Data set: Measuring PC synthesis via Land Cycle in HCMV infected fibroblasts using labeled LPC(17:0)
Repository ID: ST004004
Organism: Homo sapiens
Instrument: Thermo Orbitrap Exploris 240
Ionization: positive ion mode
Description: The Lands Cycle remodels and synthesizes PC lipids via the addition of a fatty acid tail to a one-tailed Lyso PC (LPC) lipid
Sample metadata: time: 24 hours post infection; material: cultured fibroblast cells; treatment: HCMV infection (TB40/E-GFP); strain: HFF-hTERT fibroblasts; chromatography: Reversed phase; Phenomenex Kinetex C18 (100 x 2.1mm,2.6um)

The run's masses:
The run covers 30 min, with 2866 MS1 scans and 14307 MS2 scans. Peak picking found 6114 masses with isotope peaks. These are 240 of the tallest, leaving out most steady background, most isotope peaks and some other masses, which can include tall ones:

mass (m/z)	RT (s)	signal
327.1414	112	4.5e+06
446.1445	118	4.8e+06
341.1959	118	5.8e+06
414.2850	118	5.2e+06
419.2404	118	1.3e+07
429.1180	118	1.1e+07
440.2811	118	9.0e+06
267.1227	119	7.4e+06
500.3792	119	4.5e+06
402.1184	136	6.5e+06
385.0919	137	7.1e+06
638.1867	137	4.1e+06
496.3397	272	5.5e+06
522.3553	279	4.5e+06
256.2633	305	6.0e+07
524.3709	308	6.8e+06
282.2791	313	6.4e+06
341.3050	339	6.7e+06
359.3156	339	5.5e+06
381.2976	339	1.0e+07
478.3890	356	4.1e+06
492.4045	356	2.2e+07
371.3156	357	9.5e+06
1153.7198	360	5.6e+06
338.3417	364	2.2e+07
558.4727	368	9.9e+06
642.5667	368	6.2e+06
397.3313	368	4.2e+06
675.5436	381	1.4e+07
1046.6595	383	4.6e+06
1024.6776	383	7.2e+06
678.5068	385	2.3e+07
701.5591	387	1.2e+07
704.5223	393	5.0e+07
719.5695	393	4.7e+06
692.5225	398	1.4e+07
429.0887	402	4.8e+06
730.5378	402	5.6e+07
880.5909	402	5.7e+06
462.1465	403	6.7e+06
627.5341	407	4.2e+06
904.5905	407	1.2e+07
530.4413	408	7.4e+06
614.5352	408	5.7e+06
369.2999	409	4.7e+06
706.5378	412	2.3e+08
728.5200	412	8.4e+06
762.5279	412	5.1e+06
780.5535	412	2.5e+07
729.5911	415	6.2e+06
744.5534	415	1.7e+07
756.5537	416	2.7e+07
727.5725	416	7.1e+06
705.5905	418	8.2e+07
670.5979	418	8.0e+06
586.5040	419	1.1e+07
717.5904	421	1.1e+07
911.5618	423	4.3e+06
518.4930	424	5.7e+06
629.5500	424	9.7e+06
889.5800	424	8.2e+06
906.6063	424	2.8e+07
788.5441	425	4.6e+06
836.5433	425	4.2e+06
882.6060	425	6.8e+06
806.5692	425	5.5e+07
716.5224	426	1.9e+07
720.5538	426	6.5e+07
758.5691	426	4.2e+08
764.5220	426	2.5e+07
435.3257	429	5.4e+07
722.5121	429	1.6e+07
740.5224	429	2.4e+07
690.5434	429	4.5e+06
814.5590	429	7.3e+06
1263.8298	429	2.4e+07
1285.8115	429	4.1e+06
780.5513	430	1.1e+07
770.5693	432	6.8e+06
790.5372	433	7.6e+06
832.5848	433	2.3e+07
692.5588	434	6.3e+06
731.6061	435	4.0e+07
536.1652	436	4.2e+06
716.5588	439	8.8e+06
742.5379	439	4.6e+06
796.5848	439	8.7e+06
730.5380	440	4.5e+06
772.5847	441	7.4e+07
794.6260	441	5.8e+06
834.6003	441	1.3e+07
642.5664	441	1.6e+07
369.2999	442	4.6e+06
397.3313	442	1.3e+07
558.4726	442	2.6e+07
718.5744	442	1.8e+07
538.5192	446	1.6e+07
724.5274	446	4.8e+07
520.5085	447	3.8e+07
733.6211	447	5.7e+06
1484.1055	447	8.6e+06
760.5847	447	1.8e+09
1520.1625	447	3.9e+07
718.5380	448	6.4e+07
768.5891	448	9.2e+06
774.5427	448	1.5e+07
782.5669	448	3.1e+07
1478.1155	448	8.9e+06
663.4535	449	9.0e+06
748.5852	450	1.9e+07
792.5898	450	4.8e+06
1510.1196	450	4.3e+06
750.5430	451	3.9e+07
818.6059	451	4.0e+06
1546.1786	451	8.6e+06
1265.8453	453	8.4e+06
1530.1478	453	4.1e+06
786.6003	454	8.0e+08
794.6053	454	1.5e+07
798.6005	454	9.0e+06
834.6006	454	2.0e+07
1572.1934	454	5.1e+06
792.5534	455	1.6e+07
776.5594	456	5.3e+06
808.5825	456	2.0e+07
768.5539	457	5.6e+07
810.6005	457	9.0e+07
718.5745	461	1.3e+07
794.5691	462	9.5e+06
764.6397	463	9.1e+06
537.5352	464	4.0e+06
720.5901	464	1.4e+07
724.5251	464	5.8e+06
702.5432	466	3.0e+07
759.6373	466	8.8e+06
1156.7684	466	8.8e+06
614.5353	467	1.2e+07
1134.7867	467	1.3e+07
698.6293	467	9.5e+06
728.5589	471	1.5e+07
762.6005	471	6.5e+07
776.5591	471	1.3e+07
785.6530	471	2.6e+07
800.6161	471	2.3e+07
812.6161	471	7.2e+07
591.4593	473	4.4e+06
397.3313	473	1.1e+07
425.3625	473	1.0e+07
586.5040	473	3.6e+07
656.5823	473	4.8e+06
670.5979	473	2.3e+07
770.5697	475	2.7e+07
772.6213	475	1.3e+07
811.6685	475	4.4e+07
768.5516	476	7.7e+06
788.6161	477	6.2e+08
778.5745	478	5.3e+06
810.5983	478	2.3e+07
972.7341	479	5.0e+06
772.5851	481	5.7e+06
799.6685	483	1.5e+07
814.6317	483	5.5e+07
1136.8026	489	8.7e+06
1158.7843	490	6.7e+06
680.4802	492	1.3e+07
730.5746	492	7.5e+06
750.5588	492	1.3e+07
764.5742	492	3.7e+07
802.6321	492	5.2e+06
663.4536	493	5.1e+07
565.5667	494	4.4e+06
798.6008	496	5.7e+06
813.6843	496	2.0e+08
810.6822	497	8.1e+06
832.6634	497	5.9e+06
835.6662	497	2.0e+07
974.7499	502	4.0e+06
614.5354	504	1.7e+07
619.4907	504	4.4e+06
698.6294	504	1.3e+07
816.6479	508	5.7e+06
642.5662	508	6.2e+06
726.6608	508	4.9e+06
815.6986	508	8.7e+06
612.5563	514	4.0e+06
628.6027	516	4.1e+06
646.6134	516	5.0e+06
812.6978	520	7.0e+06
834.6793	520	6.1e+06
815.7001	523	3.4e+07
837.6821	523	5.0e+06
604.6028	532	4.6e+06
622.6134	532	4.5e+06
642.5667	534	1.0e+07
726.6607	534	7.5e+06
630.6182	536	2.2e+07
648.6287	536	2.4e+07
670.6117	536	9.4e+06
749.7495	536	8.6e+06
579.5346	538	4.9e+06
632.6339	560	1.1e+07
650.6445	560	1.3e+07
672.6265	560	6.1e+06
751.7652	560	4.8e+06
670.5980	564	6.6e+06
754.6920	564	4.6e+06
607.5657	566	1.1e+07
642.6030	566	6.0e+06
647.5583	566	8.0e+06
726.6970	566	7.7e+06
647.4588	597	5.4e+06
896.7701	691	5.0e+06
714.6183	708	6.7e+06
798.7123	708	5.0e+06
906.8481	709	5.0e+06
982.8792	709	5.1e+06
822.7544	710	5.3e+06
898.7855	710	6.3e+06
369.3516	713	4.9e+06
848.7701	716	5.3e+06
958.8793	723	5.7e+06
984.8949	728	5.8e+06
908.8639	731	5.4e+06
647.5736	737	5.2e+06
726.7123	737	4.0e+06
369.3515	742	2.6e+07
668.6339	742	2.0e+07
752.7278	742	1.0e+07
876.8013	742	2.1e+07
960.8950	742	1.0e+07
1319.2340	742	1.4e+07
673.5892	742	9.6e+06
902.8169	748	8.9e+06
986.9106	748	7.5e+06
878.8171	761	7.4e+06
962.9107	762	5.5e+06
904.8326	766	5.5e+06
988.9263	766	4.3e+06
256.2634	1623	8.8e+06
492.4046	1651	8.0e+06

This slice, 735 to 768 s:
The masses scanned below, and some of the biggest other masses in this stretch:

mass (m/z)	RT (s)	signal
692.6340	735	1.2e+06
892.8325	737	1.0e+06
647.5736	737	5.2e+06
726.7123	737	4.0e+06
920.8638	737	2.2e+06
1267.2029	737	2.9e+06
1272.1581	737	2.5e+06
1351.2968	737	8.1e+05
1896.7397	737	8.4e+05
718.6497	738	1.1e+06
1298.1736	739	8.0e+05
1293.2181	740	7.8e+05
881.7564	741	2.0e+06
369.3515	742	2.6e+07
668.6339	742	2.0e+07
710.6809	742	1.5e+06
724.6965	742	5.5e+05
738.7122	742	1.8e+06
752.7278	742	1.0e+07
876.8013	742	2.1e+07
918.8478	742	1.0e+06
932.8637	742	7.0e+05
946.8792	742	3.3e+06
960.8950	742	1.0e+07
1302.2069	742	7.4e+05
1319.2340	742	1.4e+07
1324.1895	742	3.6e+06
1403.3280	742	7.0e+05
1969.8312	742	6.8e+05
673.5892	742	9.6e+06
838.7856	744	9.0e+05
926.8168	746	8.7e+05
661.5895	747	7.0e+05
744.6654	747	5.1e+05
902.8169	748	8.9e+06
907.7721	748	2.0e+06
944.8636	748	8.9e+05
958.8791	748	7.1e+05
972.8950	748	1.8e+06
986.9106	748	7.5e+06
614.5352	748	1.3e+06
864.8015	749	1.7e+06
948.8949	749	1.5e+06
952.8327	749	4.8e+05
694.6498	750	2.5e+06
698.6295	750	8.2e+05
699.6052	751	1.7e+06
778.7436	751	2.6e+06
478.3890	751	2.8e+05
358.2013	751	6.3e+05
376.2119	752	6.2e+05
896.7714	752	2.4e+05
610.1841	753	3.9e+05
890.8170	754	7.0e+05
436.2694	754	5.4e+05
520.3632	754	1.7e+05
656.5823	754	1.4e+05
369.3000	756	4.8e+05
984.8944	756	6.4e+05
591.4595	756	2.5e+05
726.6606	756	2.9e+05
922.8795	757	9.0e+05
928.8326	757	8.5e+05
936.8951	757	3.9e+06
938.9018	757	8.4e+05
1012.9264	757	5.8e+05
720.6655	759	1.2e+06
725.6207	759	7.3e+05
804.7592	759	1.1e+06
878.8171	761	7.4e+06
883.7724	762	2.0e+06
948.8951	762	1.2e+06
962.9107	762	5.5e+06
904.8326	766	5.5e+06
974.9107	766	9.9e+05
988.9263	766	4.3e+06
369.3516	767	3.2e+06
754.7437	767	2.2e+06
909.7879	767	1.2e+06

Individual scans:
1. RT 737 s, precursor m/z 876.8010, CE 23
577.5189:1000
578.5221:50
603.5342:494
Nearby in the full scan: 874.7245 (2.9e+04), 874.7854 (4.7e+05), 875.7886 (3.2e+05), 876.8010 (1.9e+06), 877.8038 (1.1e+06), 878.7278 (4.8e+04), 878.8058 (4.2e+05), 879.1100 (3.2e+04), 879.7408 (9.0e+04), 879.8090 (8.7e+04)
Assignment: Level 3: TG 52:2 | C55H102O6 | [M+NH4]+.
Assigned peaks:
- 577.5189 = C37H69O4+
- 603.5342 = C39H71O4+

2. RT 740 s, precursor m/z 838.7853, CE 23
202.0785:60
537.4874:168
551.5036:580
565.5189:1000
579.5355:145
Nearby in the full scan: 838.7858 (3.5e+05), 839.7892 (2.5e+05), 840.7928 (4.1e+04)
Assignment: [M+NH4]+ of TG 49:0, C52H100O6 (rule-based lipid annotation).
Assigned peaks:
- 537.4874 = C34H65O4+
- 551.5036 = C35H67O4+
- 565.5189 = C36H69O4+
- 579.5355 = C37H71O4+

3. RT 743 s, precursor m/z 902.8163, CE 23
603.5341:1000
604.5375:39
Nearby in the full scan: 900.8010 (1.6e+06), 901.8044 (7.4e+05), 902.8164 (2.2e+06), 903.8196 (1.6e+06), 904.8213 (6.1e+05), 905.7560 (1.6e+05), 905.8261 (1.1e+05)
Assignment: triacylglycerol; TG 54:3; C57H104O6; [M+NH4]+. Only the total of carbons and double bonds is known.
Assigned peaks:
- 603.5341 = C39H71O4+

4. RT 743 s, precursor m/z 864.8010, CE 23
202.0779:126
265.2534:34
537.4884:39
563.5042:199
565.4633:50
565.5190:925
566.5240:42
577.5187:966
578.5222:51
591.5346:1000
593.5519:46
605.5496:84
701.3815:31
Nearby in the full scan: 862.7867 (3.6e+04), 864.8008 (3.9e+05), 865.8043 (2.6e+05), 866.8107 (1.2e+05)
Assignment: Lipid: TG 51:1 (C54H102O6, [M+NH4]+).
Assigned peaks:
- 563.5042 = C36H67O4+
- 565.5190 = C36H69O4+
- 577.5187 = C37H69O4+
- 591.5346 = C38H71O4+
- 593.5519 = C38H73O4+
- 605.5496 = C39H73O4+

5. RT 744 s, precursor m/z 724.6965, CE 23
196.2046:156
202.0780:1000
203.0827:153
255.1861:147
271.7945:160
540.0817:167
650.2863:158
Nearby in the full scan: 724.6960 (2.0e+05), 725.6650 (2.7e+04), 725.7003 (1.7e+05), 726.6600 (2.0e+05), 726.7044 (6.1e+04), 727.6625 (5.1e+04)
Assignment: Best ion formula, uncertain: C49H90NO2+.

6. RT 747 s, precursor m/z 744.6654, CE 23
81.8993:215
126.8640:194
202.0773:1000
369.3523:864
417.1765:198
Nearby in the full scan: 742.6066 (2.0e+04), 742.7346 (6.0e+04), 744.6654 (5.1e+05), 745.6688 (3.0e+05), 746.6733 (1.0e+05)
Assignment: Fragments are those of a cholesteryl ester. Mass fits CE 24:5, C51H82O2, as [M+NH4]+.
Assigned peaks:
- 369.3523 = C27H45+

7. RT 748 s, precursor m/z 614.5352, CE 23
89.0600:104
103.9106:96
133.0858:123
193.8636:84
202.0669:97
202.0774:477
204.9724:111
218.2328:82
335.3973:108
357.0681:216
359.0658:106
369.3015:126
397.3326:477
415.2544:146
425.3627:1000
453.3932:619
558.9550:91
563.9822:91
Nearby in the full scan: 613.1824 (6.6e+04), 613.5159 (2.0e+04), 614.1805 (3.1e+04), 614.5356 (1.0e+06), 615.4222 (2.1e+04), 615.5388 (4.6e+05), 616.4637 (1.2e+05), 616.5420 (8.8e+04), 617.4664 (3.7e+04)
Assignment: C36H72NO6+; most likely C36H68O6 as [M+NH4]+. No structure assigned. Estimated probability 0.96.
Assigned peaks:
- 425.3627 = C26H49O4+
- 453.3932 = C28H53O4+

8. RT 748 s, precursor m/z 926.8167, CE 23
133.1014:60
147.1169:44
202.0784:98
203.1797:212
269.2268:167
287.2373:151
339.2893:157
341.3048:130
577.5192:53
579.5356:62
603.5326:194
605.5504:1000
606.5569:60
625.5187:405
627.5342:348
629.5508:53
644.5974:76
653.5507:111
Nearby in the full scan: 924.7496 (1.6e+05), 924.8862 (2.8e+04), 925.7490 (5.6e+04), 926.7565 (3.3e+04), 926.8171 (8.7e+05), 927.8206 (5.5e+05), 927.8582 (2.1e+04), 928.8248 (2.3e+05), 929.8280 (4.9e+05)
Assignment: [M+NH4]+ of TG 56:5, C59H104O6 (rule-based lipid annotation).
Assigned peaks:
- 133.1014 = C10H13+
- 147.1169 = C11H15+
- 203.1797 = C15H23+
- 269.2268 = C20H29+
- 287.2373 = C20H31O+
- 339.2893 = C21H39O3+
- 341.3048 = C21H41O3+
- 577.5192 = C37H69O4+
- 579.5356 = C37H71O4+
- 603.5326 = C39H71O4+
- 605.5504 = C39H73O4+
- 625.5187 = C41H69O4+
- 627.5342 = C41H71O4+
- 629.5508 = C41H73O4+
- 644.5974 = C42H78NO3+
- 653.5507 = C43H73O4+

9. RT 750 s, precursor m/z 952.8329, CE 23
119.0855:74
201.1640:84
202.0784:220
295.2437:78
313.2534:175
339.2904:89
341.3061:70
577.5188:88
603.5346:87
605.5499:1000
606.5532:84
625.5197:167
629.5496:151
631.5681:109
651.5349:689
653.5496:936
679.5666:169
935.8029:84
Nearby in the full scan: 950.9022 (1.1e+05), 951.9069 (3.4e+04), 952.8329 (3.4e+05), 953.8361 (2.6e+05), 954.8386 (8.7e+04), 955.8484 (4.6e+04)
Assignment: triacylglycerol; TG 58:6; C61H106O6; [M+NH4]+.
Assigned peaks:
- 119.0855 = C9H11+
- 201.1640 = C15H21+
- 313.2534 = C22H33O+
- 577.5188 = C37H69O4+
- 603.5346 = C39H71O4+
- 605.5499 = C39H73O4+
- 625.5197 = C41H69O4+
- 629.5496 = C41H73O4+
- 631.5681 = C44H73NO+•
- 651.5349 = C43H71O4+
- 653.5496 = C43H73O4+
- 679.5666 = C45H75O4+

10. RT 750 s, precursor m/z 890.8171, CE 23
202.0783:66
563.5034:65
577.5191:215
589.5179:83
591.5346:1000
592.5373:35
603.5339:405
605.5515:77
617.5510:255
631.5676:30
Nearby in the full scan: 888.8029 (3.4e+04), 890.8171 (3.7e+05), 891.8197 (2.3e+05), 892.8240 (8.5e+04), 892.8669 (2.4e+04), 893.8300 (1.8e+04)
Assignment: Lipid: TG 53:2 (C56H104O6, [M+NH4]+).
Assigned peaks:
- 563.5034 = C36H67O4+
- 577.5191 = C37H69O4+
- 589.5179 = C38H69O4+
- 591.5346 = C38H71O4+
- 603.5339 = C39H71O4+
- 605.5515 = C39H73O4+
- 617.5510 = C40H73O4+

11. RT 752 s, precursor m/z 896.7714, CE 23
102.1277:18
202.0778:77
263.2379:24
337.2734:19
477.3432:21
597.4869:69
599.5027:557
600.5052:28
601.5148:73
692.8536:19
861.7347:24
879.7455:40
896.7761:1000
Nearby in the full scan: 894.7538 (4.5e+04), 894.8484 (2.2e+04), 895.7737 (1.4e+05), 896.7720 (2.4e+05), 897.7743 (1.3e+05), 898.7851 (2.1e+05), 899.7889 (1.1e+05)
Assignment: triacylglycerol; TG 54:6; C57H98O6; [M+NH4]+.
Assigned peaks:
- 597.4869 = C39H65O4+
- 599.5027 = C39H67O4+
- 861.7347 = C57H97O5+
- 879.7455 = C57H99O6+
- 896.7761 = C57H102NO6+ (precursor)

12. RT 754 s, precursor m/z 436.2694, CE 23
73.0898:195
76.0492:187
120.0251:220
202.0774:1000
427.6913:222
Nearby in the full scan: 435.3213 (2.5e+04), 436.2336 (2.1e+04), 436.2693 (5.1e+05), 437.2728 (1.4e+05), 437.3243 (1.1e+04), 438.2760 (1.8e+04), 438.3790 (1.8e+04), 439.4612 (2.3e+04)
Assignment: Best ion formula, uncertain: C24H38NO6+. Estimated probability 0.64.
Candidates for C24H34O6 [M+NH4]+, with the chance of each:
- COCC(Cc1ccc(OC)c(OC)c1)C(COC)Cc1ccc(OC)c(OC)c1: 0.14
- other: 0.86

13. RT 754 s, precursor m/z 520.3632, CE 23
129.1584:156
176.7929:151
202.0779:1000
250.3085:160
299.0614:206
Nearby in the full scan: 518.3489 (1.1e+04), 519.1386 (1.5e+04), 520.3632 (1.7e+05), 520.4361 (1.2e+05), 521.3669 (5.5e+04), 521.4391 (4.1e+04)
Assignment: Best ion formula, uncertain: C30H50NO6+. Estimated probability 0.62.
Candidates for C30H46O6 [M+NH4]+, with the chance of each:
- Medicagenic acid, CC1(C)CCC2(C(=O)O)CCC3(C)C(=CCC4C5(C)CC(O)C(O)C(C)(C(=O)O)C5CCC43C)C2C1: 0.12
- other: 0.88

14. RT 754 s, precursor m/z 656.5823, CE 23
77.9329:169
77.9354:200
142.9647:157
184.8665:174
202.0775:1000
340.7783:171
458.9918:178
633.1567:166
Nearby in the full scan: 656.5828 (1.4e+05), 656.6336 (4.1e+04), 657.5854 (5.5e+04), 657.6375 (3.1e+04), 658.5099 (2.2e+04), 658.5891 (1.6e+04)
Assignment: Best ion formula, uncertain: C39H78NO6+. Some main peaks are unassigned, so the spectrum may be mixed.

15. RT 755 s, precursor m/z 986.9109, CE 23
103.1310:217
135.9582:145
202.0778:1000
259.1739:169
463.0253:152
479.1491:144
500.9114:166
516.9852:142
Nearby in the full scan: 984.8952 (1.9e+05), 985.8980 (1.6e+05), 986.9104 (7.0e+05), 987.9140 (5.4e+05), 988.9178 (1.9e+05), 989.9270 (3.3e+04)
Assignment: C63H120NO6+; most likely C63H116O6 as [M+NH4]+. No structure assigned.

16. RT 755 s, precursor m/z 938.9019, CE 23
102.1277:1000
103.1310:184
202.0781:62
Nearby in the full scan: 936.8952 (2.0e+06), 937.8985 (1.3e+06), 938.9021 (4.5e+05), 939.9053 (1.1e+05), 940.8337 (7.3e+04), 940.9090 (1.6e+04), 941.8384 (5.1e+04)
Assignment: Composition C59H118NO6+; not identified further. What was isolated is the M+2 isotope of that ion. Estimated probability 0.91.

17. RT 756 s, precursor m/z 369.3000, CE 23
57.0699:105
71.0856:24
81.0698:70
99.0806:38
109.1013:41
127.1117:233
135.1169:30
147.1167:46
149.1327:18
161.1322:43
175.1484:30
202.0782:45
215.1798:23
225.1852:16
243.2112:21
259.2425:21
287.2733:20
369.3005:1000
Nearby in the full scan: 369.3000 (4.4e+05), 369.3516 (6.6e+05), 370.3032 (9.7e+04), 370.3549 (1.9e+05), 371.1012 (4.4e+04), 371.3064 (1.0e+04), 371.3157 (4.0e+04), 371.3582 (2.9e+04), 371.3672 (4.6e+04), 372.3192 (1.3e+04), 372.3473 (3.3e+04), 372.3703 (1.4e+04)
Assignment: Best ion formula, uncertain: C22H41O4+. The spectrum may be mixed.
Assigned peaks:
- 57.0699 = C4H9+
- 71.0856 = C5H11+
- 81.0698 = C6H9+
- 99.0806 = C6H11O+
- 109.1013 = C8H13+
- 127.1117 = C8H15O+
- 135.1169 = C10H15+
- 147.1167 = C11H15+
- 149.1327 = C11H17+
- 161.1322 = C12H17+
- 175.1484 = C13H19+
- 225.1852 = C14H25O2+
- 259.2425 = C19H31+
- 287.2733 = C21H35+
- 369.3005 = C22H41O4+ (precursor)

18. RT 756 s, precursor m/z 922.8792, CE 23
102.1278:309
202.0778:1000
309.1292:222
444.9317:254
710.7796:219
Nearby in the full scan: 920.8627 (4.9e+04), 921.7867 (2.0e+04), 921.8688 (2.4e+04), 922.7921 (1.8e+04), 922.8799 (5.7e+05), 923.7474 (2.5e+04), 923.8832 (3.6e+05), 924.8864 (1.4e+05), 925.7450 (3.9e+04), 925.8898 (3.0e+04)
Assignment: Composition C58H116NO6+; not identified further.

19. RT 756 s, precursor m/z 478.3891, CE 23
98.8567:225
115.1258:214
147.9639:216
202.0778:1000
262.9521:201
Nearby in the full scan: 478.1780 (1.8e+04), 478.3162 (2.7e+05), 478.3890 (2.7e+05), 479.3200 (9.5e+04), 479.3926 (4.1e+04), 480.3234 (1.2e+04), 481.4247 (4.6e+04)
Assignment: Best ion formula, uncertain: C29H52NO4+. The spectrum may be mixed.

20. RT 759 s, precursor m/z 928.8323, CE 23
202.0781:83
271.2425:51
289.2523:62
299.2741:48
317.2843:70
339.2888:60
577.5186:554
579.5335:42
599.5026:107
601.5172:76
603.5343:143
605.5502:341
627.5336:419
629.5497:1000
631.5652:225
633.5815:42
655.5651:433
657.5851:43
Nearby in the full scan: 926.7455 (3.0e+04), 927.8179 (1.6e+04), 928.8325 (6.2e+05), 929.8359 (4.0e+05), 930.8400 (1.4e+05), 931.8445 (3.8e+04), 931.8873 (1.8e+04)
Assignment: Level 3: TG 56:4 | C59H106O6 | [M+NH4]+.
Assigned peaks:
- 271.2425 = C20H31+
- 289.2523 = C20H33O+
- 299.2741 = C22H35+
- 317.2843 = C22H37O+
- 339.2888 = C21H39O3+
- 577.5186 = C37H69O4+
- 579.5335 = C37H71O4+
- 599.5026 = C39H67O4+
- 601.5172 = C39H69O4+
- 603.5343 = C39H71O4+
- 605.5502 = C39H73O4+
- 627.5336 = C41H71O4+
- 629.5497 = C41H73O4+
- 631.5652 = C41H75O4+
- 633.5815 = C41H77O4+
- 655.5651 = C43H75O4+

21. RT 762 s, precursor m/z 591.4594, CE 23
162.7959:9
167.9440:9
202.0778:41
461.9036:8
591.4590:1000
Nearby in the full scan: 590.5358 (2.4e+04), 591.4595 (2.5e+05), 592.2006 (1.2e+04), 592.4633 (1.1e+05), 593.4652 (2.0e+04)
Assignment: Composition C34H64NaO6+; not identified further. Another ion of the same compound would help confirm this.

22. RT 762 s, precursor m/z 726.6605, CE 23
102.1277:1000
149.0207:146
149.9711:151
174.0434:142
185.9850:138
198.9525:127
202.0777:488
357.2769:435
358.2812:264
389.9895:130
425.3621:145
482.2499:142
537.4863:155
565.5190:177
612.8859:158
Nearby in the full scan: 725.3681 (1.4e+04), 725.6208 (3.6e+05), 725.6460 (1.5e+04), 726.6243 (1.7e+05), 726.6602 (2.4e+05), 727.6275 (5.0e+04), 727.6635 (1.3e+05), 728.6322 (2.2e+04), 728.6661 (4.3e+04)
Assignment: Composition C44H88NO6+; not identified further.

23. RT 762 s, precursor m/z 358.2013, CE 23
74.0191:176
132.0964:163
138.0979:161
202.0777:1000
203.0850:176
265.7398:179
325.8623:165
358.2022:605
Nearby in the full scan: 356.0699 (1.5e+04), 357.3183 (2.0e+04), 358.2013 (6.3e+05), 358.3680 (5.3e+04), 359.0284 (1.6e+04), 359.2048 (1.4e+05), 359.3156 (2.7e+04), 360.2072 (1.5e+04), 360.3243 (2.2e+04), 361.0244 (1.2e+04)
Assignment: Best ion formula, uncertain: C21H28NO4+. This scan alone may not settle the call.

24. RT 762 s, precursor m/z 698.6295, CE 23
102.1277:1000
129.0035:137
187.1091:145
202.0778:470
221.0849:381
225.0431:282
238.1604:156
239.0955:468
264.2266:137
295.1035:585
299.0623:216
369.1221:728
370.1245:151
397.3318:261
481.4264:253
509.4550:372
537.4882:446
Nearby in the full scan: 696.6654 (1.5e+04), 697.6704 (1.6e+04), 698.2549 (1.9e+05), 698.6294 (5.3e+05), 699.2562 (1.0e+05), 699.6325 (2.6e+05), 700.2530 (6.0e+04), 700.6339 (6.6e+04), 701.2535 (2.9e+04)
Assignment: Composition C42H84NO6+; not identified further.

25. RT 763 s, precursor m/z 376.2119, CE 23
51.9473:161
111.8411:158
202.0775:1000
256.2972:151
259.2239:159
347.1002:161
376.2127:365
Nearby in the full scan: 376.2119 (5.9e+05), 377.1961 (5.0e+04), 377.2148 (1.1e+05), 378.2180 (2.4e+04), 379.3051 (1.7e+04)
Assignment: Tentatively Bisphenol A (2,3-dihydroxypropyl) glycidyl ether, CC(C)(c1ccc(OCC(O)CO)cc1)c1ccc(OCC2CO2)cc1 (C21H26O5, [M+NH4]+). This scan alone may not settle the call. Estimated probability 0.53.
Candidates for C21H26O5 [M+NH4]+, with the chance of each:
- Bisphenol A (2,3-dihydroxypropyl) glycidyl ether, CC(C)(c1ccc(OCC(O)CO)cc1)c1ccc(OCC2CO2)cc1: 0.53
- other: 0.47

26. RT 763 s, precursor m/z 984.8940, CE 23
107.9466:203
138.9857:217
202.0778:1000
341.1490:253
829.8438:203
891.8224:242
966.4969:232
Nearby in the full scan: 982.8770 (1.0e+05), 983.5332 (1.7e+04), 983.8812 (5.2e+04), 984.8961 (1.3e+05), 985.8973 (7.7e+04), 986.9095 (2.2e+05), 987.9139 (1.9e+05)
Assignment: Best ion formula, uncertain: C63H118NO6+. Estimated probability 0.73.

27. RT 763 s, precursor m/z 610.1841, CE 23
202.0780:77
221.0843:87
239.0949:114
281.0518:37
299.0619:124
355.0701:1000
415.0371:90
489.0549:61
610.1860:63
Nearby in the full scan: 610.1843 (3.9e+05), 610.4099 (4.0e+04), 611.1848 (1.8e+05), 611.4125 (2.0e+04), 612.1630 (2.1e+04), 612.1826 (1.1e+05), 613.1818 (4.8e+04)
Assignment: Likely siloxane background ion. Estimated probability 0.95.

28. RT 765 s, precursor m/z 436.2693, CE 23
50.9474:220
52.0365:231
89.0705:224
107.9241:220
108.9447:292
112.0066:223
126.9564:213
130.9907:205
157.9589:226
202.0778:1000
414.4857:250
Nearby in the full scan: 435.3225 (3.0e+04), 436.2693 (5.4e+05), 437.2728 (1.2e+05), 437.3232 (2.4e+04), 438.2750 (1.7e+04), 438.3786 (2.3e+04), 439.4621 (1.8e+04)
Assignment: Best ion formula, uncertain: C24H38NO6+. Another ion of the same compound would help confirm this. Some main peaks are unassigned, so the spectrum may be mixed.

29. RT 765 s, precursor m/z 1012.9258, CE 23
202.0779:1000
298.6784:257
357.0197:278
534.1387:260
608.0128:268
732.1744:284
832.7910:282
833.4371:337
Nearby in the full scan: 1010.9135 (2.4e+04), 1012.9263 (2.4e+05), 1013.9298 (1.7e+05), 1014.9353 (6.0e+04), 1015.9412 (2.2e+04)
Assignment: Best ion formula, uncertain: C65H122NO6+.

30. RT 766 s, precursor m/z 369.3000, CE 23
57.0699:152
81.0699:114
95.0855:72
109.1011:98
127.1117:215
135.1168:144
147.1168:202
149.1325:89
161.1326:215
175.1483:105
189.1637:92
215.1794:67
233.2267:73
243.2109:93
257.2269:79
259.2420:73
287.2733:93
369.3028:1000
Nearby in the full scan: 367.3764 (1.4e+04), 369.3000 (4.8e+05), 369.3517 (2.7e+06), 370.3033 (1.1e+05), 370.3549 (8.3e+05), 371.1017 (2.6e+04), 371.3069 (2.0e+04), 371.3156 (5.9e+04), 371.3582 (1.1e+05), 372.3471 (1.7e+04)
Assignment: Best ion formula, uncertain: C22H41O4+. Possibly formed in the source. Estimated probability 0.65. The spectrum may be mixed.
Assigned peaks:
- 57.0699 = C4H9+
- 81.0699 = C6H9+
- 95.0855 = C7H11+
- 109.1011 = C8H13+
- 127.1117 = C8H15O+
- 135.1168 = C10H15+
- 147.1168 = C11H15+
- 149.1325 = C11H17+
- 161.1326 = C12H17+
- 175.1483 = C13H19+
- 189.1637 = C14H21+
- 233.2267 = C17H29+
- 257.2269 = C19H29+
- 259.2420 = C19H31+
- 287.2733 = C21H35+
- 369.3028 = C22H41O4+ (precursor)

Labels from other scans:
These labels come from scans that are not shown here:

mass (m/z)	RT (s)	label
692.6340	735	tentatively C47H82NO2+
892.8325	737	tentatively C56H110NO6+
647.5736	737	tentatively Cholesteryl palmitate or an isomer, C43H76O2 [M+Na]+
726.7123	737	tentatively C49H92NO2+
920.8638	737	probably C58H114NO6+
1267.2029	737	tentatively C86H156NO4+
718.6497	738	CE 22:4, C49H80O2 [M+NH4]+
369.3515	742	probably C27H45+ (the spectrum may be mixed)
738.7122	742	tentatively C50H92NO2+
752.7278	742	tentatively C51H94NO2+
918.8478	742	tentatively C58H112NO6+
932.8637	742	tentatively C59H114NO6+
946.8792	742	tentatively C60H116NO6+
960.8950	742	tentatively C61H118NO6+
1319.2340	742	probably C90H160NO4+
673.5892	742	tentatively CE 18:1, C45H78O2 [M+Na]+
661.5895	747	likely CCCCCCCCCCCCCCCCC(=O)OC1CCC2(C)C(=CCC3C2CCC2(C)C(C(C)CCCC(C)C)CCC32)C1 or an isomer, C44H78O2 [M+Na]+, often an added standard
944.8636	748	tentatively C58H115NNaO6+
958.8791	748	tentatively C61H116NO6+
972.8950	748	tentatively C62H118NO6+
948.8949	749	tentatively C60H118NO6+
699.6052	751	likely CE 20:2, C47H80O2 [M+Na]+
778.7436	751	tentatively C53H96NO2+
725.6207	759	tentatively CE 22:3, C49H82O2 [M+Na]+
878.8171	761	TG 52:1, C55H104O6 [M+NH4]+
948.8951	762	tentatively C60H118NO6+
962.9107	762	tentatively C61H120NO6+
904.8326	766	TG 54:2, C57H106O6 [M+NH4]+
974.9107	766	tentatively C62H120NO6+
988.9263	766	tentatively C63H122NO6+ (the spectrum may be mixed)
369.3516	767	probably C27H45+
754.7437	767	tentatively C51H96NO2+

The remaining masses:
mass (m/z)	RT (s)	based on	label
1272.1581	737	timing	probably [2M+Na]+ of the molecule that gives 647.5736 (tentatively Cholesteryl palmitate or an isomer)
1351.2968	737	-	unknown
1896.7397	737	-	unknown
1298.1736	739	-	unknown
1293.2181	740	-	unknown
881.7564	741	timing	probably [M+Na]+ of the molecule that gives 876.8013 (TG 52:2)
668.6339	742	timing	probably [M+NH4]+ of the molecule that gives 673.5892 (tentatively CE 18:1)
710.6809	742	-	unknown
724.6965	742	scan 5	tentatively C49H90NO2+
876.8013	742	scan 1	TG 52:2, C55H102O6 [M+NH4]+
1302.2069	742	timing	probably [M+H]+ of the molecule that gives 1319.2340 (C90H156O4)
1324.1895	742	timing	probably [2M+Na]+ of the molecule that gives 673.5892 (tentatively CE 18:1)
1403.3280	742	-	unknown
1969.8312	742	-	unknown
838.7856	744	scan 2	TG 49:0, C52H100O6 [M+NH4]+
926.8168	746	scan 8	TG 56:5, C59H104O6 [M+NH4]+
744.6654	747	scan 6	CE 24:5, C51H82O2 [M+NH4]+
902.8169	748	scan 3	TG 54:3, C57H104O6 [M+NH4]+
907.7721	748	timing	probably [M+Na]+ of the molecule that gives 902.8169 (TG 54:3)
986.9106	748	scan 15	probably C63H116O6 [M+NH4]+
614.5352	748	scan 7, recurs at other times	probably C36H68O6 [M+NH4]+ (perhaps background, or a peak's tail)
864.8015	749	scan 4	TG 51:1, C54H102O6 [M+NH4]+
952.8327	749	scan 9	TG 58:6, C61H106O6 [M+NH4]+
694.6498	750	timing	probably [M+NH4]+ of the molecule that gives 699.6052 (likely CE 20:2)
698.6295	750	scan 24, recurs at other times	probably C42H84NO6+ (perhaps background, or a peak's tail)
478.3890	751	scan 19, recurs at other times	tentatively C29H52NO4+ (the spectrum may be mixed) (perhaps background, or a peak's tail)
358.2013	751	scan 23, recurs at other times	tentatively C21H28NO4+ (perhaps background, or a peak's tail)
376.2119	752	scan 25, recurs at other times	tentatively Bisphenol A (2,3-dihydroxypropyl) glycidyl ether, C21H26O5 [M+NH4]+, usually a lab contaminant (perhaps background, or a peak's tail)
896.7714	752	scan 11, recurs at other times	TG 54:6, C57H98O6 [M+NH4]+ (perhaps background, or a peak's tail)
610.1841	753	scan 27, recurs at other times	probably a siloxane background ion (perhaps background, or a peak's tail)
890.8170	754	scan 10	TG 53:2, C56H104O6 [M+NH4]+
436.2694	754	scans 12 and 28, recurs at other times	tentatively C24H38NO6+ (perhaps background, or a peak's tail)
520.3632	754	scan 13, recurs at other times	tentatively C30H50NO6+ (perhaps background, or a peak's tail)
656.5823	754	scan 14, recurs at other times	tentatively C39H78NO6+ (the spectrum may be mixed) (perhaps background, or a peak's tail)
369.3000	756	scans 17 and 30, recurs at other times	tentatively C22H41O4+ (the spectrum may be mixed) (perhaps background, or a peak's tail)
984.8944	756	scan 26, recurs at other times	tentatively C63H118NO6+ (perhaps background, or a peak's tail)
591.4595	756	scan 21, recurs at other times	probably C34H64NaO6+ (perhaps background, or a peak's tail)
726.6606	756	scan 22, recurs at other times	probably C44H88NO6+ (perhaps background, or a peak's tail)
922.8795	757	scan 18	probably C58H116NO6+
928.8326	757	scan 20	TG 56:4, C59H106O6 [M+NH4]+
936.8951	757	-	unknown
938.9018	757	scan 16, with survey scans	probably an isotope peak of 936.8951
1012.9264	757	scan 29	tentatively C65H122NO6+
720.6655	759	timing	probably [M+NH4]+ of the molecule that gives 725.6207 (tentatively CE 22:3)
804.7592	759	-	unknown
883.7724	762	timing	probably [M+Na]+ of the molecule that gives 878.8171 (TG 52:1)
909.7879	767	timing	probably [M+Na]+ of the molecule that gives 904.8326 (TG 54:2)

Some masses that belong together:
- At 737 s, 2 masses probably come from one molecule, tentatively Cholesteryl palmitate or an isomer (C43H76O2): 647.5736 [M+Na]+ and 1272.1581 [2M+Na]+.
- At 742 s, 2 masses probably come from one molecule, TG 52:2 (C55H102O6): 876.8013 [M+NH4]+ and 881.7564 [M+Na]+.
- At 742 s, 2 masses probably come from one molecule, C90H156O4: 1319.2340 [M+NH4]+ and 1302.2069 [M+H]+.
- At 742 s, 3 masses probably come from one molecule, tentatively CE 18:1 (C45H78O2): 673.5892 [M+Na]+, 668.6339 [M+NH4]+ and 1324.1895 [2M+Na]+.
- At 748 s, 2 masses probably come from one molecule, TG 54:3 (C57H104O6): 902.8169 [M+NH4]+ and 907.7721 [M+Na]+.
- At 751 s, 2 masses probably come from one molecule, likely CE 20:2 (C47H80O2): 699.6052 [M+Na]+ and 694.6498 [M+NH4]+.
- At 759 s, 2 masses probably come from one molecule, tentatively CE 22:3 (C49H82O2): 725.6207 [M+Na]+ and 720.6655 [M+NH4]+.
- At 761 s, 2 masses probably come from one molecule, TG 52:1 (C55H104O6): 878.8171 [M+NH4]+ and 883.7724 [M+Na]+.
- At 766 s, 2 masses probably come from one molecule, TG 54:2 (C57H106O6): 904.8326 [M+NH4]+ and 909.7879 [M+Na]+.